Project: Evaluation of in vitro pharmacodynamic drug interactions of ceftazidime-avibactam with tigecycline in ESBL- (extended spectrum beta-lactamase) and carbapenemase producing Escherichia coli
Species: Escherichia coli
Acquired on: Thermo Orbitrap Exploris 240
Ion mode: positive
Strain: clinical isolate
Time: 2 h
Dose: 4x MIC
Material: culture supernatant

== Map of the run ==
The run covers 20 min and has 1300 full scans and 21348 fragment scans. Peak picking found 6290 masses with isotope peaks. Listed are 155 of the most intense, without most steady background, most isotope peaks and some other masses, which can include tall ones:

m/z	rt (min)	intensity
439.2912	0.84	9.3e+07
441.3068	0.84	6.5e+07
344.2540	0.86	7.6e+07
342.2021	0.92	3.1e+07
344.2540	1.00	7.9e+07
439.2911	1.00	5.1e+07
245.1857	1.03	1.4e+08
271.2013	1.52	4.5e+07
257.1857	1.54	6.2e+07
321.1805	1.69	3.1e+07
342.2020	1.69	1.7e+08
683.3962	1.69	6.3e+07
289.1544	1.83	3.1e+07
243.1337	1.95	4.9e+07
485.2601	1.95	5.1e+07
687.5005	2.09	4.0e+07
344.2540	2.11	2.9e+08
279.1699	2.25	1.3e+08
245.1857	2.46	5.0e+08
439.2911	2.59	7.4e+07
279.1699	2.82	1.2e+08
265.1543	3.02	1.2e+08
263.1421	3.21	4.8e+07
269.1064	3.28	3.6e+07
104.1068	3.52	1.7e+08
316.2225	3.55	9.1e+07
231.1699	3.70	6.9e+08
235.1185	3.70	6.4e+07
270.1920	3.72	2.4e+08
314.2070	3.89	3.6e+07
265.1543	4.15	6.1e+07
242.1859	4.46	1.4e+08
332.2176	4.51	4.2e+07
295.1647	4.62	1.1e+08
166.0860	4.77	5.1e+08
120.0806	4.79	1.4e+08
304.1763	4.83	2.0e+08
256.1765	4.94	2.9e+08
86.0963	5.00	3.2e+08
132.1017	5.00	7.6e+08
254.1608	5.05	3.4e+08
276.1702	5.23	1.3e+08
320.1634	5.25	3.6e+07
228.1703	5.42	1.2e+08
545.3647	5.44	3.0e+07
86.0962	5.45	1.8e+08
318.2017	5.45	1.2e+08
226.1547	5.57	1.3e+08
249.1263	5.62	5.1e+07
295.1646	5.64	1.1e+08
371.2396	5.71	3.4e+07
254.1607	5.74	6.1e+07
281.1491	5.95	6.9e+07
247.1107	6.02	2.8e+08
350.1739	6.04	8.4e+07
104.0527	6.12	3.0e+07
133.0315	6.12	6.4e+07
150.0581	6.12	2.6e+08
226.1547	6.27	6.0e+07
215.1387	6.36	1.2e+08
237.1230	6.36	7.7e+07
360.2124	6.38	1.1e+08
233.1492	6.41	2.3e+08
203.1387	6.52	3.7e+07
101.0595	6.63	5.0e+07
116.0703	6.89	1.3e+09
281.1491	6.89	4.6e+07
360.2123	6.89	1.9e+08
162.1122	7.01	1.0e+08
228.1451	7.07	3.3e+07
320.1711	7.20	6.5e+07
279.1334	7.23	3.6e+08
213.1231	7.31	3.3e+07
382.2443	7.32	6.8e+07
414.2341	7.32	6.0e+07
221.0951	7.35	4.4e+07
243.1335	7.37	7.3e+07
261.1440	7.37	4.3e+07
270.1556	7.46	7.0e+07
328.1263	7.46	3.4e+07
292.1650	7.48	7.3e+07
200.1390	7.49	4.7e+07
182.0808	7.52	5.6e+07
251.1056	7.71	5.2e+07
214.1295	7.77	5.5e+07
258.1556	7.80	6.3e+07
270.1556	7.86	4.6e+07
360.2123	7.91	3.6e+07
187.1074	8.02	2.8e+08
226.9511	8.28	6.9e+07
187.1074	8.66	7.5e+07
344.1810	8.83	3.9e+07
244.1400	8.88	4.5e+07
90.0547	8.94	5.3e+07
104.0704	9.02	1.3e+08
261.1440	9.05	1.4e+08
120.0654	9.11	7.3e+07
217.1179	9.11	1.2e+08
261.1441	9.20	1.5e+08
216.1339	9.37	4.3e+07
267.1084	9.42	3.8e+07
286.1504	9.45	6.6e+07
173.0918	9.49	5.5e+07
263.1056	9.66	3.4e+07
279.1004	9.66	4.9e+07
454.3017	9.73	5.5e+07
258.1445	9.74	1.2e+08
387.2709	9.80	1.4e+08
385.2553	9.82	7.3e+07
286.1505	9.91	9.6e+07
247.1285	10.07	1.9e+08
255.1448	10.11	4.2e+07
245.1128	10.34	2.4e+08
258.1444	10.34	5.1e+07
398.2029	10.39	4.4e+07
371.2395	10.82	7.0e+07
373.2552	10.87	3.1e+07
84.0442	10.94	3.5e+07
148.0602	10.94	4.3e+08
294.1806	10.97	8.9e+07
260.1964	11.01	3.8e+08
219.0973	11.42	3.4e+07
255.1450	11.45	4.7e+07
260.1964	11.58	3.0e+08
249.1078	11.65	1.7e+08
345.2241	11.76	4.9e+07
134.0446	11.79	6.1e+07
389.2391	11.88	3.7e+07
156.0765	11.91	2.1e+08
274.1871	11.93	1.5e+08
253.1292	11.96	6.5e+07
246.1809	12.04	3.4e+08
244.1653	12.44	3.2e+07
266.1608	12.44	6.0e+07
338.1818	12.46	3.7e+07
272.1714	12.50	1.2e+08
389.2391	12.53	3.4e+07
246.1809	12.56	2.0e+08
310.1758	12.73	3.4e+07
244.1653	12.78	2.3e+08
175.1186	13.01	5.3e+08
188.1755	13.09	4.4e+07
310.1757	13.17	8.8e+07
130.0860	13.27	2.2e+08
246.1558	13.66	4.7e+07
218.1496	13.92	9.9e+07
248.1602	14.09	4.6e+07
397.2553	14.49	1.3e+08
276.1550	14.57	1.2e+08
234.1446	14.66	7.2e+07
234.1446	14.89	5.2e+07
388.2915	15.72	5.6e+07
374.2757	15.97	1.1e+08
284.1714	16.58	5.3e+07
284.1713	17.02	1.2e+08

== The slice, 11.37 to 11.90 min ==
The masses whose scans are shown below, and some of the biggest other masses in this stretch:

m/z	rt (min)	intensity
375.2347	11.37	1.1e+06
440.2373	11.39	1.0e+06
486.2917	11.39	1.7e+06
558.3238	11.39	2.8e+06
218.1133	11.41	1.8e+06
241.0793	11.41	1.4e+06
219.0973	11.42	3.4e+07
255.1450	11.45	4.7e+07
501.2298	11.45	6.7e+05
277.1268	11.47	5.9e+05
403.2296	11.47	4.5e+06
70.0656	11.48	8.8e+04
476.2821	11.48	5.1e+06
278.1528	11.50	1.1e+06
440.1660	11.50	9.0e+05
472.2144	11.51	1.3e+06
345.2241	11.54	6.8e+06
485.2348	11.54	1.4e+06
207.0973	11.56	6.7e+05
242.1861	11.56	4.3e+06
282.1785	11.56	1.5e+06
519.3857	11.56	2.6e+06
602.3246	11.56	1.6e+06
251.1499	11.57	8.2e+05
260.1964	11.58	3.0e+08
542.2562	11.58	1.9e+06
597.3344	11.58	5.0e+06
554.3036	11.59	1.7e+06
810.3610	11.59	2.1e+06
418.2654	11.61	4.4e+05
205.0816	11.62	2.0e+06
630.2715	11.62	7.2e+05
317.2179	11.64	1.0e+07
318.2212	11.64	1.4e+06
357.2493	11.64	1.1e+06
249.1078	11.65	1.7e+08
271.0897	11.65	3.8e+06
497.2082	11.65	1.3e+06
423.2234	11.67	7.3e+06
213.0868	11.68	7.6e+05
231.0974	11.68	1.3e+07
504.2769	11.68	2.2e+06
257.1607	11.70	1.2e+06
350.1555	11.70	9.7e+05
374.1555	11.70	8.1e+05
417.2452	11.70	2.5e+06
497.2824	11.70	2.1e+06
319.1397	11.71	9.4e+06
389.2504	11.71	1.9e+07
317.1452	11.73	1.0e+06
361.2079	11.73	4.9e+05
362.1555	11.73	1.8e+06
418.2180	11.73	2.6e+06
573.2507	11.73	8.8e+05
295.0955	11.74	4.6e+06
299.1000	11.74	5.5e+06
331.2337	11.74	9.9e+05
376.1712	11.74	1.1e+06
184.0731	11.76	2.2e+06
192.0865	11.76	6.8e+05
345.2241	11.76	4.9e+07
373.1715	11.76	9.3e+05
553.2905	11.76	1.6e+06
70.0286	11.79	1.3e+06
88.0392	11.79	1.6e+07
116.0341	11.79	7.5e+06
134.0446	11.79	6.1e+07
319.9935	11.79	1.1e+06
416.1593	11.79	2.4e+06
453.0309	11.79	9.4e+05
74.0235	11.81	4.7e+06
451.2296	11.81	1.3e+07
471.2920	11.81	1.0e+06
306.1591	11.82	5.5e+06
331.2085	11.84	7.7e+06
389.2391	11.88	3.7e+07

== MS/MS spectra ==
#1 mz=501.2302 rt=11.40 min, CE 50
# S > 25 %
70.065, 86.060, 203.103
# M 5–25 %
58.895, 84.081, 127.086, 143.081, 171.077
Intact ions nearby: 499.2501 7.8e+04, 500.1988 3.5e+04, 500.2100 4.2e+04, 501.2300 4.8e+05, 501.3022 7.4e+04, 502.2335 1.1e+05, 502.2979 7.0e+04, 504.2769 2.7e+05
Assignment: Best ion formula, uncertain: C20H33N6O9+.
Peaks: m/z 70.065 C4H8N+ | m/z 84.081 C5H10N+ | m/z 86.060 C4H8NO+ | m/z 127.086 C6H11N2O+ | m/z 143.081 C6H11N2O2+

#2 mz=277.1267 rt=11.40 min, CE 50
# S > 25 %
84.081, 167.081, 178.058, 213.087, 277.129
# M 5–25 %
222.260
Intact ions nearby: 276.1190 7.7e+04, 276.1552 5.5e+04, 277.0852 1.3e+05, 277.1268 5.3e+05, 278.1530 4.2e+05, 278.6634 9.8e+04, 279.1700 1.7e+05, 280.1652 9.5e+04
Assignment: Tentatively valylhistidine, CC(C)C(N)C(=O)NC(Cc1cnc[nH]1)C(=O)O or a related isomer (C11H18N4O3, [M+Na]+). Class: Carboxylic acids and derivatives. This ion alone may not settle the call.
Peaks: m/z 84.081 C5H10N+ (C6H8N3NaO3 lost) | m/z 167.081 C8H11N2O2+ (C3H7N2NaO lost) | m/z 178.058 C6H9N3NaO2+ (C5H9NO lost) | m/z 277.129 C11H18N4NaO3+ (precursor)

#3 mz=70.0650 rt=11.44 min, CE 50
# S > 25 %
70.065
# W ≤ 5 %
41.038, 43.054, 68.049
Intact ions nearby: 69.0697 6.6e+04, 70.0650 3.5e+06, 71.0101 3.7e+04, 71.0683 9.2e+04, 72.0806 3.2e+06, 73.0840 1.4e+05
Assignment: Appears at about the same time as scan 1, whose fragments include this mass, so it may be a piece broken off in the ion source. Without that clue: Composition C4H8N+; not identified further. May be an in-source fragment.
Peaks: m/z 41.038 C3H5+ (CH3N lost) | m/z 43.054 C3H7+ (HCN lost) | m/z 70.065 C4H8N+ (precursor)

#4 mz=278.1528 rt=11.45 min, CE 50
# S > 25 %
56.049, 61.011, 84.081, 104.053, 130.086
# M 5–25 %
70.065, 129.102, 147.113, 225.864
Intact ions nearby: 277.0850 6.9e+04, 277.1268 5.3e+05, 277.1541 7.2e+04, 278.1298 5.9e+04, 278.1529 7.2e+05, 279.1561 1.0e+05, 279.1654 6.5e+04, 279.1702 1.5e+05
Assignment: Tentatively methionyllysine, CSCCC(N)C(=O)NC(CCCCN)C(=O)O or a related isomer (C11H23N3O3S, [M+H]+). Class: Carboxylic acids and derivatives.
Peaks: m/z 56.049 C3H6N+ | m/z 61.011 C2H5S+ | m/z 70.065 C4H8N+ | m/z 84.081 C5H10N+ (C6H14N2O3S lost) | m/z 104.053 C4H10NS+ (C7H14N2O3 lost) | m/z 129.102 C6H13N2O+ (C5H11NO2S lost) | m/z 130.086 C6H12NO2+ (C5H12N2OS lost) | m/z 147.113 C6H15N2O2+ (C5H9NOS lost)

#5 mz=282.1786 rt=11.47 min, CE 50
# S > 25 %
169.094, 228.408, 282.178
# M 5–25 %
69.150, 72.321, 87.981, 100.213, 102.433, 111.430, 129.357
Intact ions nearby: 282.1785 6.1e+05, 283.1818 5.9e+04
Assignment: Composition C12H25N3NaO3+; not identified further. This scan alone may not settle the call. Some main peaks are unassigned, so the spectrum may be mixed.

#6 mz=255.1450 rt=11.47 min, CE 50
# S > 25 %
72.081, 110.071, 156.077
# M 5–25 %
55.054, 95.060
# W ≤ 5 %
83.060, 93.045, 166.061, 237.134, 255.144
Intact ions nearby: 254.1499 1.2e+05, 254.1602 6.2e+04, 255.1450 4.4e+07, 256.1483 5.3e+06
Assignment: Elutes with scan 2, and together they fit one molecule, C11H18N4O3, as [M+Na]+ there and [M+H]+ here. Likely valylhistidine, CC(C)C(N)C(=O)NC(Cc1cnc[nH]1)C(=O)O or a close isomer (C11H18N4O3, [M+H]+). Class: Carboxylic acids and derivatives.
Peaks: m/z 55.054 C4H7+ | m/z 72.081 C4H10N+ (C7H9N3O3 lost) | m/z 83.060 C4H7N2+ (C7H12N2O3 lost) | m/z 95.060 C5H7N2+ (C6H12N2O3 lost) | m/z 110.071 C5H8N3+ (C6H11NO3 lost) | m/z 156.077 C6H10N3O2+ (C5H9NO lost) | m/z 255.144 C11H19N4O3+ (precursor)

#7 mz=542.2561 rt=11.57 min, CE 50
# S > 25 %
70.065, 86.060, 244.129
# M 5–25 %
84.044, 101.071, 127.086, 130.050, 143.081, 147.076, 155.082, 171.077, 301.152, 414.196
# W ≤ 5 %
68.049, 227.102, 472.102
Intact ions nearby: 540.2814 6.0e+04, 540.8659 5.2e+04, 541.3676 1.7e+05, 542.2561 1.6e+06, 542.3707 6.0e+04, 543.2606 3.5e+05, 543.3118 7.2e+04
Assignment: Likely formula C22H35N7O9 ([M+H]+, ion C22H36N7O9+). Class: Polypeptides.
Peaks: m/z 68.049 C4H6N+ | m/z 70.065 C4H8N+ | m/z 84.044 C4H6NO+ | m/z 86.060 C4H8NO+ | m/z 101.071 C4H9N2O+ | m/z 127.086 C6H11N2O+ | m/z 130.050 C5H8NO3+ | m/z 143.081 C6H11N2O2+ | m/z 147.076 C5H11N2O3+ | m/z 155.082 C7H11N2O2+ | m/z 171.077 C7H11N2O3+ | m/z 244.129 C10H18N3O4+

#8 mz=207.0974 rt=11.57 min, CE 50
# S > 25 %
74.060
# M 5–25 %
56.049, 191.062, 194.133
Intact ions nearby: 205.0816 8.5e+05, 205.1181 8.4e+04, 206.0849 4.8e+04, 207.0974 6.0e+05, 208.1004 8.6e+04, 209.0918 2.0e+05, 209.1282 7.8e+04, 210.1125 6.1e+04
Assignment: Composition C7H15N2O5+; not identified further. Class: Carboxylic acids and derivatives.
Peaks: m/z 56.049 C3H6N+ (C4H9NO5 lost) | m/z 74.060 C3H8NO+ (C4H7NO4 lost)

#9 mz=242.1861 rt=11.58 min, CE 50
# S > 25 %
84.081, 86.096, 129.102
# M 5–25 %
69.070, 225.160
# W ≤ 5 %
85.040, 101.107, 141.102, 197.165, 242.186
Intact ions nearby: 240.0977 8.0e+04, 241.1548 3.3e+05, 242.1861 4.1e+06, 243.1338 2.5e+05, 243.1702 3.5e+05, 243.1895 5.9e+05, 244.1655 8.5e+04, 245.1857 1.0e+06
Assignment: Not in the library, but it fragments like H-Lys-Leu-OH (CC(C)CC(NC(=O)C(N)CCCCN)C(=O)O) offset by -18.0106 = -H2O. (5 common, 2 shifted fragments) That gives C12H24N3O2+. Reads as water lost: an anhydro form, or an in-source dehydration ion of the same compound. Treat the relationship as a lead only.
Peaks: m/z 84.081 C5H10N+ (C7H14N2O2 lost) | m/z 86.096 C5H12N+ (C7H12N2O2 lost) | m/z 101.107 C5H13N2+ (C7H11NO2 lost) | m/z 129.102 C6H13N2O+ (C6H11NO lost) | m/z 197.165 C11H21N2O+ (CH3NO lost) | m/z 225.160 C12H21N2O2+ (NH3 lost) | m/z 242.186 C12H24N3O2+ (precursor)

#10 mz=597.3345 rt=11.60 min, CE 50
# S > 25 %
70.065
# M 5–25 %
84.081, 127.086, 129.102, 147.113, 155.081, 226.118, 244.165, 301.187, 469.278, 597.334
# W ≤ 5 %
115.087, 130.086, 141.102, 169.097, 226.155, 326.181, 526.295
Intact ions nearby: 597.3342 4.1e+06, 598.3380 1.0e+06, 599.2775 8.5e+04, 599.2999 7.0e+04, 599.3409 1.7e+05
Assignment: Likely formula C26H44N8O8 ([M+H]+, ion C26H45N8O8+). Class: Polypeptides.
Structure candidates for C26H44N8O8 [M+H]+, most likely first: 0.19 CC(N)C(=O)NCC(=O)N1CCCC1C(=O)NC(C)C(=O)NCC(=O)N1CCCC1C(=O)NC(CCCCN)C(=O)O (in silico) | 0.81 something else
Peaks: m/z 70.065 C4H8N+ | m/z 84.081 C5H10N+ | m/z 127.086 C6H11N2O+ | m/z 129.102 C6H13N2O+ | m/z 141.102 C7H13N2O+ | m/z 147.113 C6H15N2O2+ | m/z 155.081 C7H11N2O2+ | m/z 226.118 C10H16N3O3+ | m/z 244.165 C11H22N3O3+ | m/z 597.334 C26H45N8O8+ (precursor)

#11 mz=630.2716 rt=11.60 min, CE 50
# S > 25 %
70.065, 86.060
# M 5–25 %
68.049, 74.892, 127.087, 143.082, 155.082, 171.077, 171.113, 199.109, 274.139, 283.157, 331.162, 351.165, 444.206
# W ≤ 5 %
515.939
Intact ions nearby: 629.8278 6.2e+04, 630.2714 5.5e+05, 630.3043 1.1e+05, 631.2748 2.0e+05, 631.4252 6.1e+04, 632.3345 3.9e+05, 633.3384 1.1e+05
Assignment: Likely formula C25H39N7O12 ([M+H]+, ion C25H40N7O12+). Class: Polypeptides.
Peaks: m/z 68.049 C4H6N+ | m/z 70.065 C4H8N+ | m/z 86.060 C4H8NO+ | m/z 127.087 C6H11N2O+ | m/z 143.082 C6H11N2O2+ | m/z 155.082 C7H11N2O2+ | m/z 171.077 C7H11N2O3+ | m/z 171.113 C8H15N2O2+ | m/z 274.139 C11H20N3O5+ | m/z 331.162 C13H23N4O6+ | m/z 444.206 C17H34NO12+ (C8H6N6 lost)

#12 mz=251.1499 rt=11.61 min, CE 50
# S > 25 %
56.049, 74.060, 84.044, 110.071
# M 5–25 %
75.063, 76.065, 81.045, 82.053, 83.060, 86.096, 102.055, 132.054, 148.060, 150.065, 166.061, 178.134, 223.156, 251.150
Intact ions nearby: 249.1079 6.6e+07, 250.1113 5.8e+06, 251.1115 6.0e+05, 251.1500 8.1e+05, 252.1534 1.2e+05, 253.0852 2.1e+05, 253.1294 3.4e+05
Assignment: Composition C12H19N4O2+; not identified further. Class: Carboxylic acids and derivatives.
Structure candidates for C12H18N4O2 [M+H]+, most likely first: 0.26 Cyclo(histidyl-leucyl), CC(C)CC1NC(=O)C(Cc2cnc[nH]2)NC1=O | 0.74 something else
Peaks: m/z 56.049 C3H6N+ (C9H13N3O2 lost) | m/z 74.060 C3H8NO+ (C9H11N3O lost) | m/z 81.045 C4H5N2+ (C8H14N2O2 lost) | m/z 83.060 C4H7N2+ (C8H12N2O2 lost) | m/z 84.044 C4H6NO+ (C8H13N3O lost) | m/z 86.096 C5H12N+ (C7H7N3O2 lost) | m/z 102.055 C4H8NO2+ (C8H11N3 lost) | m/z 110.071 C5H8N3+ (C7H11NO2 lost) | m/z 166.061 C7H8N3O2+ (C5H11N lost) | m/z 178.134 C10H16N3+ (C2H3NO2 lost) | m/z 223.156 C11H19N4O+ (CO lost) | m/z 251.150 C12H19N4O2+ (precursor)

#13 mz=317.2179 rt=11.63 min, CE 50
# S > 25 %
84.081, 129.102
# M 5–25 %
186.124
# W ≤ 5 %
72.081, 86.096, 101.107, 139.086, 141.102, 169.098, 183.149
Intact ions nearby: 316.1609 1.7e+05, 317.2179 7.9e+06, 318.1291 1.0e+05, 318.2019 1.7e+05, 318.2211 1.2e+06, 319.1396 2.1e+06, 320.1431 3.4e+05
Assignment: Likely formula C14H28N4O4 ([M+H]+, ion C14H29N4O4+). Class: Polypeptides.
Peaks: m/z 84.081 C5H10N+ | m/z 129.102 C6H13N2O+ (C8H16N2O3 lost) | m/z 186.124 C8H16N3O2+ (C6H13NO2 lost)

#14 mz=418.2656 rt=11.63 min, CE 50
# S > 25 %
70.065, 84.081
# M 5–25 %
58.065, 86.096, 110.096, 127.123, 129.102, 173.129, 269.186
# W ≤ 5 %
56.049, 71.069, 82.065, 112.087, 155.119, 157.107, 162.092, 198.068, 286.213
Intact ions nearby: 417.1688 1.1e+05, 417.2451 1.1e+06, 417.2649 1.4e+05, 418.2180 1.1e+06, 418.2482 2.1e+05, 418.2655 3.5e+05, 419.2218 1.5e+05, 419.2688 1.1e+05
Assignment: Likely formula C18H35N5O6 ([M+H]+, ion C18H36N5O6+). Class: Polypeptides.
Structure candidates for C18H35N5O6 [M+H]+, most likely first: 0.07 CC(C)CC(NC(=O)C(NC(=O)CNC(=O)C(N)CCCCN)C(C)O)C(=O)O (in silico) | 0.03 CCC(C)C(NC(=O)C(NC(=O)CNC(=O)C(N)CCCCN)C(C)O)C(=O)O (in silico) | 0.90 something else
Peaks: m/z 58.065 C3H8N+ | m/z 70.065 C4H8N+ | m/z 82.065 C5H8N+ | m/z 84.081 C5H10N+ | m/z 86.096 C5H12N+ | m/z 110.096 C7H12N+ | m/z 127.123 C7H15N2+ | m/z 129.102 C6H13N2O+ | m/z 162.092 C10H12NO+ | m/z 173.129 C8H17N2O2+ | m/z 269.186 C14H25N2O3+ (C4H11N3O3 lost)

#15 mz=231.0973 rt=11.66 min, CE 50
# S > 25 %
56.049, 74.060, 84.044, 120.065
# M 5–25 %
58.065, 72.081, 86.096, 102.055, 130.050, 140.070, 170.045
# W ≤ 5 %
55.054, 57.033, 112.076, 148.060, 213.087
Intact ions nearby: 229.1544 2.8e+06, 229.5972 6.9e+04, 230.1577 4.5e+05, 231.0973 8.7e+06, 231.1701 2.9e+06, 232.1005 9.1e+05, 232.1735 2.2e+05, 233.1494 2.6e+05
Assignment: Composition C9H15N2O5+; not identified further. Class: Carboxylic acids and derivatives.
Peaks: m/z 56.049 C3H6N+ (C6H9NO5 lost) | m/z 58.065 C3H8N+ (C6H7NO5 lost) | m/z 72.081 C4H10N+ (C5H5NO5 lost) | m/z 74.060 C3H8NO+ (C6H7NO4 lost) | m/z 84.044 C4H6NO+ (C5H9NO4 lost) | m/z 86.096 C5H12N+ (C4H3NO5 lost) | m/z 102.055 C4H8NO2+ (C5H7NO3 lost) | m/z 120.065 C4H10NO3+ (C5H5NO2 lost) | m/z 130.050 C5H8NO3+ (C4H7NO2 lost) | m/z 140.070 C7H10NO2+ (C2H5NO3 lost) | m/z 148.060 C5H10NO4+ (C4H5NO lost) | m/z 170.045 C7H8NO4+ (C2H7NO lost)

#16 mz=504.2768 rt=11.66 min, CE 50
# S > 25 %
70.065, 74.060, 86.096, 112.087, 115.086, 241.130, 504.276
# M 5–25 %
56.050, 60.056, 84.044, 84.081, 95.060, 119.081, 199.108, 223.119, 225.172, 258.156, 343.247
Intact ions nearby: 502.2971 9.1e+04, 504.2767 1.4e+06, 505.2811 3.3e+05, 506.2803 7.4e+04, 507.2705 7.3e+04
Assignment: Likely formula C20H37N7O8 ([M+H]+, ion C20H38N7O8+). Class: Carboxylic acids and derivatives.
Peaks: m/z 56.050 C3H6N+ | m/z 70.065 C4H8N+ | m/z 74.060 C3H8NO+ | m/z 84.044 C4H6NO+ | m/z 84.081 C5H10N+ | m/z 86.096 C5H12N+ | m/z 95.060 C5H7N2+ | m/z 112.087 C5H10N3+ | m/z 115.086 C5H11N2O+ | m/z 119.081 C4H11N2O2+ | m/z 199.108 C9H15N2O3+ | m/z 223.119 C10H15N4O2+ | m/z 241.130 C10H17N4O3+ | m/z 258.156 C10H20N5O3+ | m/z 504.276 C20H38N7O8+ (precursor)

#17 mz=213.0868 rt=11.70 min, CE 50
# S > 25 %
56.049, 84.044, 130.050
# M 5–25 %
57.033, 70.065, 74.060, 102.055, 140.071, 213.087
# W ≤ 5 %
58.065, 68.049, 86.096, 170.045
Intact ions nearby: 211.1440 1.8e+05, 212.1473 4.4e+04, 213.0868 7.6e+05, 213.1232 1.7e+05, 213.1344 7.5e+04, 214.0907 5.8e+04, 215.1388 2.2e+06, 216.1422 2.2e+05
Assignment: Composition C9H13N2O4+; not identified further. Class: Carboxylic acids and derivatives.
Peaks: m/z 56.049 C3H6N+ (C6H7NO4 lost) | m/z 57.033 C3H5O+ (C6H8N2O3 lost) | m/z 58.065 C3H8N+ (C6H5NO4 lost) | m/z 68.049 C4H6N+ (C5H7NO4 lost) | m/z 70.065 C4H8N+ (C5H5NO4 lost) | m/z 74.060 C3H8NO+ (C6H5NO3 lost) | m/z 84.044 C4H6NO+ (C5H7NO3 lost) | m/z 102.055 C4H8NO2+ (C5H5NO2 lost) | m/z 130.050 C5H8NO3+ (C4H5NO lost) | m/z 140.071 C7H10NO2+ (C2H3NO2 lost) | m/z 213.087 C9H13N2O4+ (precursor)

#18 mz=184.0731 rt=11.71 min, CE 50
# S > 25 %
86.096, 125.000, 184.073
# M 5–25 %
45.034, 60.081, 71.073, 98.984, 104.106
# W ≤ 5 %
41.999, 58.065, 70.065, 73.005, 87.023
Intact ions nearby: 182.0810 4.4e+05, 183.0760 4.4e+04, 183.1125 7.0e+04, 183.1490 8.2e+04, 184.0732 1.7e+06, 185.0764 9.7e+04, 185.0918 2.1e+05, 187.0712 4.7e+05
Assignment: Composition C5H15NO4P+; not identified further.
Peaks: m/z 45.034 C2H5O+ (C3H10NO3P lost) | m/z 60.081 C3H10N+ (C2H5O4P lost) | m/z 86.096 C5H12N+ (H3PO4 lost) | m/z 98.984 H4O4P+ (C5H11N lost) | m/z 104.106 C5H14NO+ (HPO3 lost) | m/z 125.000 C2H6O4P+ (C3H9N lost) | m/z 184.073 C5H15NO4P+ (precursor)

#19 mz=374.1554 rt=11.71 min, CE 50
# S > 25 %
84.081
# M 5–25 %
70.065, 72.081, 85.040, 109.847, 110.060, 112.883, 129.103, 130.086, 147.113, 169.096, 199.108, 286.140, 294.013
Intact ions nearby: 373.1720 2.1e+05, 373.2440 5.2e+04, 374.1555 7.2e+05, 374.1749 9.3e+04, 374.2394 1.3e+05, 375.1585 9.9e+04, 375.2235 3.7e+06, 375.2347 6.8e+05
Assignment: Best ion formula, uncertain: C15H24N3O8+.
Peaks: m/z 70.065 C4H8N+ | m/z 72.081 C4H10N+ | m/z 84.081 C5H10N+ | m/z 85.040 C3H5N2O+ | m/z 110.060 C6H8NO+ | m/z 129.103 C6H13N2O+ | m/z 130.086 C6H12NO2+ | m/z 147.113 C6H15N2O2+ | m/z 169.096 C8H13N2O2+ | m/z 199.108 C9H15N2O3+ (C6H9NO5 lost) | m/z 286.140 C12H20N3O5+ (C3H4O3 lost)

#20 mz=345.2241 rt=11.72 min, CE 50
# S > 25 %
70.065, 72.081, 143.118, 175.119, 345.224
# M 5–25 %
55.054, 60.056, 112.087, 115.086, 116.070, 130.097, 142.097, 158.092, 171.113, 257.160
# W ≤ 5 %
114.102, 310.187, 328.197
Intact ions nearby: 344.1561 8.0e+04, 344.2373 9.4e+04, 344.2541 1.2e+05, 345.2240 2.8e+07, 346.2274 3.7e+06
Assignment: Likely formula C14H28N6O4 ([M+H]+, ion C14H29N6O4+). Class: Polypeptides.
Structure candidates for C14H28N6O4 [M+H]+, most likely first: 0.38 alanylvalylarginine, CC(N)C(=O)NC(C(=O)NC(CCCN=C(N)N)C(=O)O)C(C)C | 0.62 something else
Peaks: m/z 55.054 C4H7+ | m/z 70.065 C4H8N+ | m/z 72.081 C4H10N+ | m/z 112.087 C5H10N3+ | m/z 115.086 C5H11N2O+ | m/z 116.070 C5H10NO2+ | m/z 130.097 C5H12N3O+ | m/z 142.097 C6H12N3O+ | m/z 143.118 C7H15N2O+ | m/z 158.092 C6H12N3O2+ (C8H17N3O2 lost) | m/z 171.113 C8H15N2O2+ (C6H14N4O2 lost) | m/z 175.119 C6H15N4O2+ (C8H14N2O2 lost) | m/z 257.160 C11H21N4O3+ (C3H8N2O lost) | m/z 310.187 C14H24N5O3+ (H2O + NH3 lost) | m/z 345.224 C14H29N6O4+ (precursor)

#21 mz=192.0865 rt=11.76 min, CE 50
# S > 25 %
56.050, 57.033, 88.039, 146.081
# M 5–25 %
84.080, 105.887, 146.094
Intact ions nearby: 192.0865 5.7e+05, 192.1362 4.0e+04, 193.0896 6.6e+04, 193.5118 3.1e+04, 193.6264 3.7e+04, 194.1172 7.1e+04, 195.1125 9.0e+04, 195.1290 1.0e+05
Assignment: Likely formula C7H13NO5 ([M+H]+, ion C7H14NO5+). Class: Carboxylic acids and derivatives.
Structure candidates for C7H13NO5 [M+H]+, most likely first: 0.24 CC(NC(C(=O)O)C(C)O)C(=O)O | 0.08 CC(CO)NC(CC(=O)O)C(=O)O | 0.68 something else
Peaks: m/z 56.050 C3H6N+ (C4H8O5 lost) | m/z 57.033 C3H5O+ (C4H9NO4 lost) | m/z 84.080 C5H10N+ (C2H4O5 lost) | m/z 88.039 C3H6NO2+ (C4H8O3 lost) | m/z 146.081 C6H12NO3+ (CH2O2 lost)

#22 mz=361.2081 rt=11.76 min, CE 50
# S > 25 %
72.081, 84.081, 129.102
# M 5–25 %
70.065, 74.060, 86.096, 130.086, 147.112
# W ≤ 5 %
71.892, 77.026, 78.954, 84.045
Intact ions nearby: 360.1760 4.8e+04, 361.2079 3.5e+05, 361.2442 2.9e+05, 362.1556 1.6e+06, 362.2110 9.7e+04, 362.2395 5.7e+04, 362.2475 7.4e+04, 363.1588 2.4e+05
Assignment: Likely formula C15H28N4O6 ([M+H]+, ion C15H29N4O6+). Class: Polypeptides.
Peaks: m/z 70.065 C4H8N+ | m/z 72.081 C4H10N+ | m/z 74.060 C3H8NO+ | m/z 84.045 C4H6NO+ | m/z 84.081 C5H10N+ | m/z 86.096 C5H12N+ | m/z 129.102 C6H13N2O+ | m/z 130.086 C6H12NO2+ | m/z 147.112 C6H15N2O2+

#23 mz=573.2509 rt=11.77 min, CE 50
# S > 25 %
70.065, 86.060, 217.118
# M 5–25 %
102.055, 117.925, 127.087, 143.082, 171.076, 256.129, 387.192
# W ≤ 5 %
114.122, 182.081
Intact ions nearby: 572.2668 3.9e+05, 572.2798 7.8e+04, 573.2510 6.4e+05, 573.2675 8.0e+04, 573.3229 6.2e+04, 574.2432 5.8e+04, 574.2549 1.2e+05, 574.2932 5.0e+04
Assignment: Likely formula C23H36N6O11 ([M+H]+, ion C23H37N6O11+).
Peaks: m/z 70.065 C4H8N+ | m/z 86.060 C4H8NO+ | m/z 102.055 C4H8NO2+ | m/z 127.087 C6H11N2O+ | m/z 143.082 C6H11N2O2+ | m/z 171.076 C7H11N2O3+ | m/z 182.081 C9H12NO3+ | m/z 217.118 C9H17N2O4+ | m/z 256.129 C11H18N3O4+ | m/z 387.192 C21H27N2O5+ (C2H10N4O6 lost)

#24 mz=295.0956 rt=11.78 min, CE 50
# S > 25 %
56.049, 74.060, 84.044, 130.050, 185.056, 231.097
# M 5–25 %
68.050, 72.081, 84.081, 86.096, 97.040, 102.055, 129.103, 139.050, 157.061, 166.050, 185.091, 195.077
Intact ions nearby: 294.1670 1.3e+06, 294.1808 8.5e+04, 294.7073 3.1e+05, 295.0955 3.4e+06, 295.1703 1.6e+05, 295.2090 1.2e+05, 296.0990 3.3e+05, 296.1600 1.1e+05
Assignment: Likely formula C10H18N2O6S ([M+H]+, ion C10H19N2O6S+). Class: Carboxylic acids and derivatives.
Structure candidates for C10H18N2O6S [M+H]+, most likely first: 0.10 C[S+]([O-])CCC(NC(=O)C(N)CCC(=O)O)C(=O)O | 0.05 CS(=O)CCC(N)C(=O)NC(CCC(=O)O)C(=O)O (in silico) | 0.85 something else
Peaks: m/z 56.049 C3H6N+ | m/z 68.050 C4H6N+ | m/z 72.081 C4H10N+ | m/z 74.060 C3H8NO+ | m/z 84.044 C4H6NO+ | m/z 84.081 C5H10N+ | m/z 86.096 C5H12N+ | m/z 97.040 C4H5N2O+ (C6H14O5S lost) | m/z 102.055 C4H8NO2+ (C6H11NO4S lost) | m/z 129.103 C6H13N2O+ (C4H6O5S lost) | m/z 130.050 C5H8NO3+ (C5H11NO3S lost) | m/z 139.050 C6H7N2O2+ | m/z 157.061 C6H9N2O3+ (C4H10O3S lost) | m/z 166.050 C8H8NO3+ | m/z 185.056 C7H9N2O4+ | m/z 185.091 C8H13N2O3+ (C2H6O3S lost) | m/z 195.077 C9H11N2O3+ | m/z 231.097 C9H15N2O5+ (CH4OS lost)

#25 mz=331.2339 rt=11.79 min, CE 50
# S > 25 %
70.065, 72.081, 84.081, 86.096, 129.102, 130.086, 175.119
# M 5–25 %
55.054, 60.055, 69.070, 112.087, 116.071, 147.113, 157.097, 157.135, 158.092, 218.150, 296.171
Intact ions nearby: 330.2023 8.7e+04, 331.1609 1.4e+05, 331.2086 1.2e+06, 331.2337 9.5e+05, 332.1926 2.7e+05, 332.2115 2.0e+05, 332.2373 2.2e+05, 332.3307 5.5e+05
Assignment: Likely formula C15H30N4O4 ([M+H]+, ion C15H31N4O4+).
Peaks: m/z 55.054 C4H7+ | m/z 69.070 C5H9+ | m/z 70.065 C4H8N+ | m/z 72.081 C4H10N+ | m/z 84.081 C5H10N+ | m/z 86.096 C5H12N+ | m/z 112.087 C5H10N3+ | m/z 116.071 C5H10NO2+ | m/z 129.102 C6H13N2O+ | m/z 130.086 C6H12NO2+ | m/z 147.113 C6H15N2O2+ (C9H16N2O2 lost) | m/z 157.097 C7H13N2O2+ (C8H18N2O2 lost) | m/z 158.092 C6H12N3O2+ (C9H19NO2 lost) | m/z 175.119 C6H15N4O2+ (C9H16O2 lost) | m/z 218.150 C9H20N3O3+ (C6H11NO lost)

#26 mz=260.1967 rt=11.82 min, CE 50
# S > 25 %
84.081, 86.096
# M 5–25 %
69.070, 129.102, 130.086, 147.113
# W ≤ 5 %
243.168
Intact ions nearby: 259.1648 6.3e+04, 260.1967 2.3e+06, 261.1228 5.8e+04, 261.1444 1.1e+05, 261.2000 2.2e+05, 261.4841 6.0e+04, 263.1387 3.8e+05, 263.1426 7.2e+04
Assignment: [M+H]+, C12H25N3O3, CC(C)CC(NC(=O)C(N)CCCCN)C(=O)O, H-Lys-Leu-OH [level 2] Alternative with the same formula: isoleucyl-lysine (CCC(C)C(N)C(=O)NC(CCCCN)C(=O)O). (Organic acids and derivatives > Carboxylic acids and derivatives).
Peaks: m/z 84.081 C5H10N+ (C7H16N2O3 lost) | m/z 86.096 C5H12N+ (C7H14N2O3 lost) | m/z 129.102 C6H13N2O+ (C6H13NO2 lost) | m/z 130.086 C6H12NO2+ (C6H14N2O lost) | m/z 147.113 C6H15N2O2+ (C6H11NO lost)

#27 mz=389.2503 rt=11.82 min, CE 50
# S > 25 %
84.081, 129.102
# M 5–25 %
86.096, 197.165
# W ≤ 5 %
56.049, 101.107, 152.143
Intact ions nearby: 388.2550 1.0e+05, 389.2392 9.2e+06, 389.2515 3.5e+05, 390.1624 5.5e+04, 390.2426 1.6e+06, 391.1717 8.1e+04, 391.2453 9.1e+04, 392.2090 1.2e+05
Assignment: Tentatively Ile-Thr-Arg, CCC(C)C(N)C(=O)NC(C(=O)NC(CCCN=C(N)N)C(=O)O)C(C)O or a related isomer (C16H32N6O5, [M+H]+). Class: Polypeptides. This scan alone may not settle the call. The spectrum may be mixed.
Structure candidates for C16H32N6O5 [M+H]+, most likely first: 0.30 Ile-Thr-Arg, CCC(C)C(N)C(=O)NC(C(=O)NC(CCCN=C(N)N)C(=O)O)C(C)O | 0.03 leucylthreonylarginine, CC(C)CC(N)C(=O)NC(C(=O)NC(CCCN=C(N)N)C(=O)O)C(C)O | 0.67 something else
Peaks: m/z 84.081 C5H10N+ | m/z 86.096 C5H12N+ | m/z 101.107 C5H13N2+ | m/z 129.102 C6H13N2O+ | m/z 197.165 C11H21N2O+ (C5H12N4O4 lost)

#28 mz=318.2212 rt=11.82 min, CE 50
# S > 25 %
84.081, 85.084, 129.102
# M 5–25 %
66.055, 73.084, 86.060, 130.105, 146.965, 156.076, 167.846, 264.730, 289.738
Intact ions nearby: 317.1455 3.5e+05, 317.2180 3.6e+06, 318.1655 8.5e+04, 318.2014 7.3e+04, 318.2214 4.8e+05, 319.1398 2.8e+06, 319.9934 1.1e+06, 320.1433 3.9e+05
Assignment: Likely formula C14H28N4O4 ([M+H]+, ion C14H29N4O4+). The selected precursor is its M+1 isotope peak.

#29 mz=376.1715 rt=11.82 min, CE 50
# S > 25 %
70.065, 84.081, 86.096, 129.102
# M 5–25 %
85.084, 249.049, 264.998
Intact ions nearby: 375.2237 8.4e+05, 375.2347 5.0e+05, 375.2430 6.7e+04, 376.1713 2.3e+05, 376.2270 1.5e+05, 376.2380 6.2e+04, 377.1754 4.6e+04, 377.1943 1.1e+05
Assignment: Likely formula C15H25N3O8 ([M+H]+, ion C15H26N3O8+). This scan alone may not settle the call.
Peaks: m/z 70.065 C4H8N+ | m/z 84.081 C5H10N+ | m/z 86.096 C5H12N+ | m/z 129.102 C6H13N2O+

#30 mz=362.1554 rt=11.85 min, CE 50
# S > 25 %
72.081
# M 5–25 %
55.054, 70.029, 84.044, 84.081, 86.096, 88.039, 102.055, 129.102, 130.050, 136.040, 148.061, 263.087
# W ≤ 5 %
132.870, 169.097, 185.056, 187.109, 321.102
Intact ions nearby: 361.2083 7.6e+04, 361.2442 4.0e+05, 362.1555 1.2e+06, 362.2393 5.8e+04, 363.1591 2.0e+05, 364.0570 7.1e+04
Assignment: Tentatively Val-Asp-Glu, CC(C)C(N)C(=O)NC(CC(=O)O)C(=O)NC(CCC(=O)O)C(=O)O or a related isomer (C14H23N3O8, [M+H]+). Class: Polypeptides.
Peaks: m/z 55.054 C4H7+ | m/z 70.029 C3H4NO+ | m/z 72.081 C4H10N+ | m/z 84.044 C4H6NO+ | m/z 84.081 C5H10N+ | m/z 86.096 C5H12N+ | m/z 88.039 C3H6NO2+ | m/z 102.055 C4H8NO2+ | m/z 129.102 C6H13N2O+ | m/z 130.050 C5H8NO3+ | m/z 136.040 C7H6NO2+ | m/z 148.061 C5H10NO4+ | m/z 169.097 C8H13N2O2+ (C6H11NO6 lost) | m/z 185.056 C7H9N2O4+ (C7H15NO4 lost) | m/z 263.087 C9H15N2O7+ (C5H9NO lost)

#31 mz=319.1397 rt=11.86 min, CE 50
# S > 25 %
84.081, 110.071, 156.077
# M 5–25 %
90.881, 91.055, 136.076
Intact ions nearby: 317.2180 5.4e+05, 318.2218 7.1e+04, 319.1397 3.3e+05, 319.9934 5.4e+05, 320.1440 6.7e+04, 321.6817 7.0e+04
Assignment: Likely YH dipeptide, NC(Cc1ccc(O)cc1)C(=O)NC(Cc1cnc[nH]1)C(=O)O or a close isomer (C15H18N4O4, [M+H]+). Class: Carboxylic acids and derivatives.
Peaks: m/z 84.081 C5H10N+ | m/z 91.055 C7H7+ | m/z 110.071 C5H8N3+ | m/z 136.076 C8H10NO+ (C7H9N3O3 lost) | m/z 156.077 C6H10N3O2+ (C9H9NO2 lost)

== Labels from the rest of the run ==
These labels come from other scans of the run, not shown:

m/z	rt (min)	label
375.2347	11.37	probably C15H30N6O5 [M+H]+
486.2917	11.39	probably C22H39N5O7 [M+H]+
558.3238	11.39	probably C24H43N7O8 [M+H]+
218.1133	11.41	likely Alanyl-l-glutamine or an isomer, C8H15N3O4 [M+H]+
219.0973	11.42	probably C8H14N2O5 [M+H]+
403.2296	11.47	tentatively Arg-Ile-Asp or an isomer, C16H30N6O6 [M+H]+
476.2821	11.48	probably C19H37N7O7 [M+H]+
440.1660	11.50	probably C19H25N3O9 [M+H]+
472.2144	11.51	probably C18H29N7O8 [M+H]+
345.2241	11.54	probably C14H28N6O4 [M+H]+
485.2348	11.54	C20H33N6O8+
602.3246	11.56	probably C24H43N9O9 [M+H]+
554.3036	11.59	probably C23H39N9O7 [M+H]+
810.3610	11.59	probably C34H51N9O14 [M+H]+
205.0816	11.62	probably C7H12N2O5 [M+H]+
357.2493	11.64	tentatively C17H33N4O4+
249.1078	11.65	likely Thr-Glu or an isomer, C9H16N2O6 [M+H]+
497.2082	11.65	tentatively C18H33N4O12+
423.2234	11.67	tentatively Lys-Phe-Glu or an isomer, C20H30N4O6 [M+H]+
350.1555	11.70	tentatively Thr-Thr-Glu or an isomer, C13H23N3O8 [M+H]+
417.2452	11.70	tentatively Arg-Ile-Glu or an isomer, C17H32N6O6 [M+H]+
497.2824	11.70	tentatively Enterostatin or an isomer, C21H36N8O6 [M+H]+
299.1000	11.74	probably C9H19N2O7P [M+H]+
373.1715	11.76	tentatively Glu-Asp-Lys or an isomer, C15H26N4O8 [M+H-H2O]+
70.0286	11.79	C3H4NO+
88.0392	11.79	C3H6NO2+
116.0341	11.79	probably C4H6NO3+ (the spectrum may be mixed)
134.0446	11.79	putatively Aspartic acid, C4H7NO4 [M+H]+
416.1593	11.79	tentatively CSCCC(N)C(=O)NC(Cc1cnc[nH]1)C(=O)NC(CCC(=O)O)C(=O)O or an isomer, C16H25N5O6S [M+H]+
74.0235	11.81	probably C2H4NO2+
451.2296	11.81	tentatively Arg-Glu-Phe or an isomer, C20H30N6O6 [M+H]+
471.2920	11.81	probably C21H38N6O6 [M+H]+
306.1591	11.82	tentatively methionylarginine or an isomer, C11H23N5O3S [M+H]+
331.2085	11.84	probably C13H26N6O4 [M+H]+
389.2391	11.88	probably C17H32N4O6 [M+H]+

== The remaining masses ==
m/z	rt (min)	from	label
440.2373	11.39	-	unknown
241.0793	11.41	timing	probably [M+Na]+ of the molecule that gives 219.0973 (C8H14N2O5)
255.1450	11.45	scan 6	likely valylhistidine or an isomer, C11H18N4O3 [M+H]+
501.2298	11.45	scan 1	tentatively C20H33N6O9+
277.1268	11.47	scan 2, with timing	probably [M+Na]+ of the molecule that gives 255.1450 (likely valylhistidine or an isomer)
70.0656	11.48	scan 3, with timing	C4H8N+, probably an in-source fragment of the molecule that gives 501.2298 (tentatively C20H33N6O9+)
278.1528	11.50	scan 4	tentatively methionyllysine or an isomer, C11H23N3O3S [M+H]+
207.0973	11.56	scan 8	C7H15N2O5+
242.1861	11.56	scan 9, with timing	probably [M+H-H2O]+ of the molecule that gives 260.1964 (putatively H-Lys-Leu-OH or an isomer)
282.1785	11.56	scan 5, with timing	probably [M+Na]+ of the molecule that gives 260.1964 (putatively H-Lys-Leu-OH or an isomer)
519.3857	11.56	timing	probably [2M+H]+ of the molecule that gives 260.1964 (putatively H-Lys-Leu-OH or an isomer)
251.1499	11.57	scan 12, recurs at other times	C12H19N4O2+ (perhaps background, or a peak's tail)
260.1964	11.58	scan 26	putatively H-Lys-Leu-OH or an isomer, C12H25N3O3 [M+H]+
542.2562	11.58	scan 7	probably C22H35N7O9 [M+H]+
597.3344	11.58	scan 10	probably C26H44N8O8 [M+H]+
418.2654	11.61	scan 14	probably C18H35N5O6 [M+H]+
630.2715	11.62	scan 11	probably C25H39N7O12 [M+H]+
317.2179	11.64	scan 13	probably C14H28N4O4 [M+H]+
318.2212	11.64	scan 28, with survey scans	probably an isotope peak of 317.2179
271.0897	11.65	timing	probably [M+Na]+ of the molecule that gives 249.1078 (likely Thr-Glu or an isomer)
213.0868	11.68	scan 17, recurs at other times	C9H13N2O4+ (perhaps background, or a peak's tail)
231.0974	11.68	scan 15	C9H15N2O5+
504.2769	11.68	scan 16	probably C20H37N7O8 [M+H]+
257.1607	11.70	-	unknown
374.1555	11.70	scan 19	tentatively C15H24N3O8+
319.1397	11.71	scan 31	likely YH dipeptide or an isomer, C15H18N4O4 [M+H]+
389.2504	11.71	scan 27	tentatively Ile-Thr-Arg or an isomer, C16H32N6O5 [M+H]+ (the spectrum may be mixed)
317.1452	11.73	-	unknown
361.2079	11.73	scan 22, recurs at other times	probably C15H28N4O6 [M+H]+ (perhaps background, or a peak's tail)
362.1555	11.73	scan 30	tentatively Val-Asp-Glu or an isomer, C14H23N3O8 [M+H]+
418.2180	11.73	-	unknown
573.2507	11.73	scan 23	probably C23H36N6O11 [M+H]+
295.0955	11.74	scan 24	probably C10H18N2O6S [M+H]+
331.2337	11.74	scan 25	probably C15H30N4O4 [M+H]+
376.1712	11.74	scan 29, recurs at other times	probably C15H25N3O8 [M+H]+ (perhaps background, or a peak's tail)
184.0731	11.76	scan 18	C5H15NO4P+
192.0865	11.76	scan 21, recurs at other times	probably C7H13NO5 [M+H]+ (perhaps background, or a peak's tail)
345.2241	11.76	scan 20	probably C14H28N6O4 [M+H]+
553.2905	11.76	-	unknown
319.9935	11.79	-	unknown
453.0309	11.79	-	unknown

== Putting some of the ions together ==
- At 11.42 min, 2 masses probably come from one molecule, C8H14N2O5: 219.0973 [M+H]+ and 241.0793 [M+Na]+.
- At 11.45 min, 2 masses probably come from one molecule, likely valylhistidine or an isomer (C11H18N4O3): 255.1450 [M+H]+ and 277.1268 [M+Na]+.
- At 11.58 min, 4 masses probably come from one molecule, putatively H-Lys-Leu-OH or an isomer (C12H25N3O3): 260.1964 [M+H]+, 282.1785 [M+Na]+, 242.1861 [M+H-H2O]+ and 519.3857 [2M+H]+.
- At 11.65 min, 2 masses probably come from one molecule, likely Thr-Glu or an isomer (C9H16N2O6): 249.1078 [M+H]+ and 271.0897 [M+Na]+.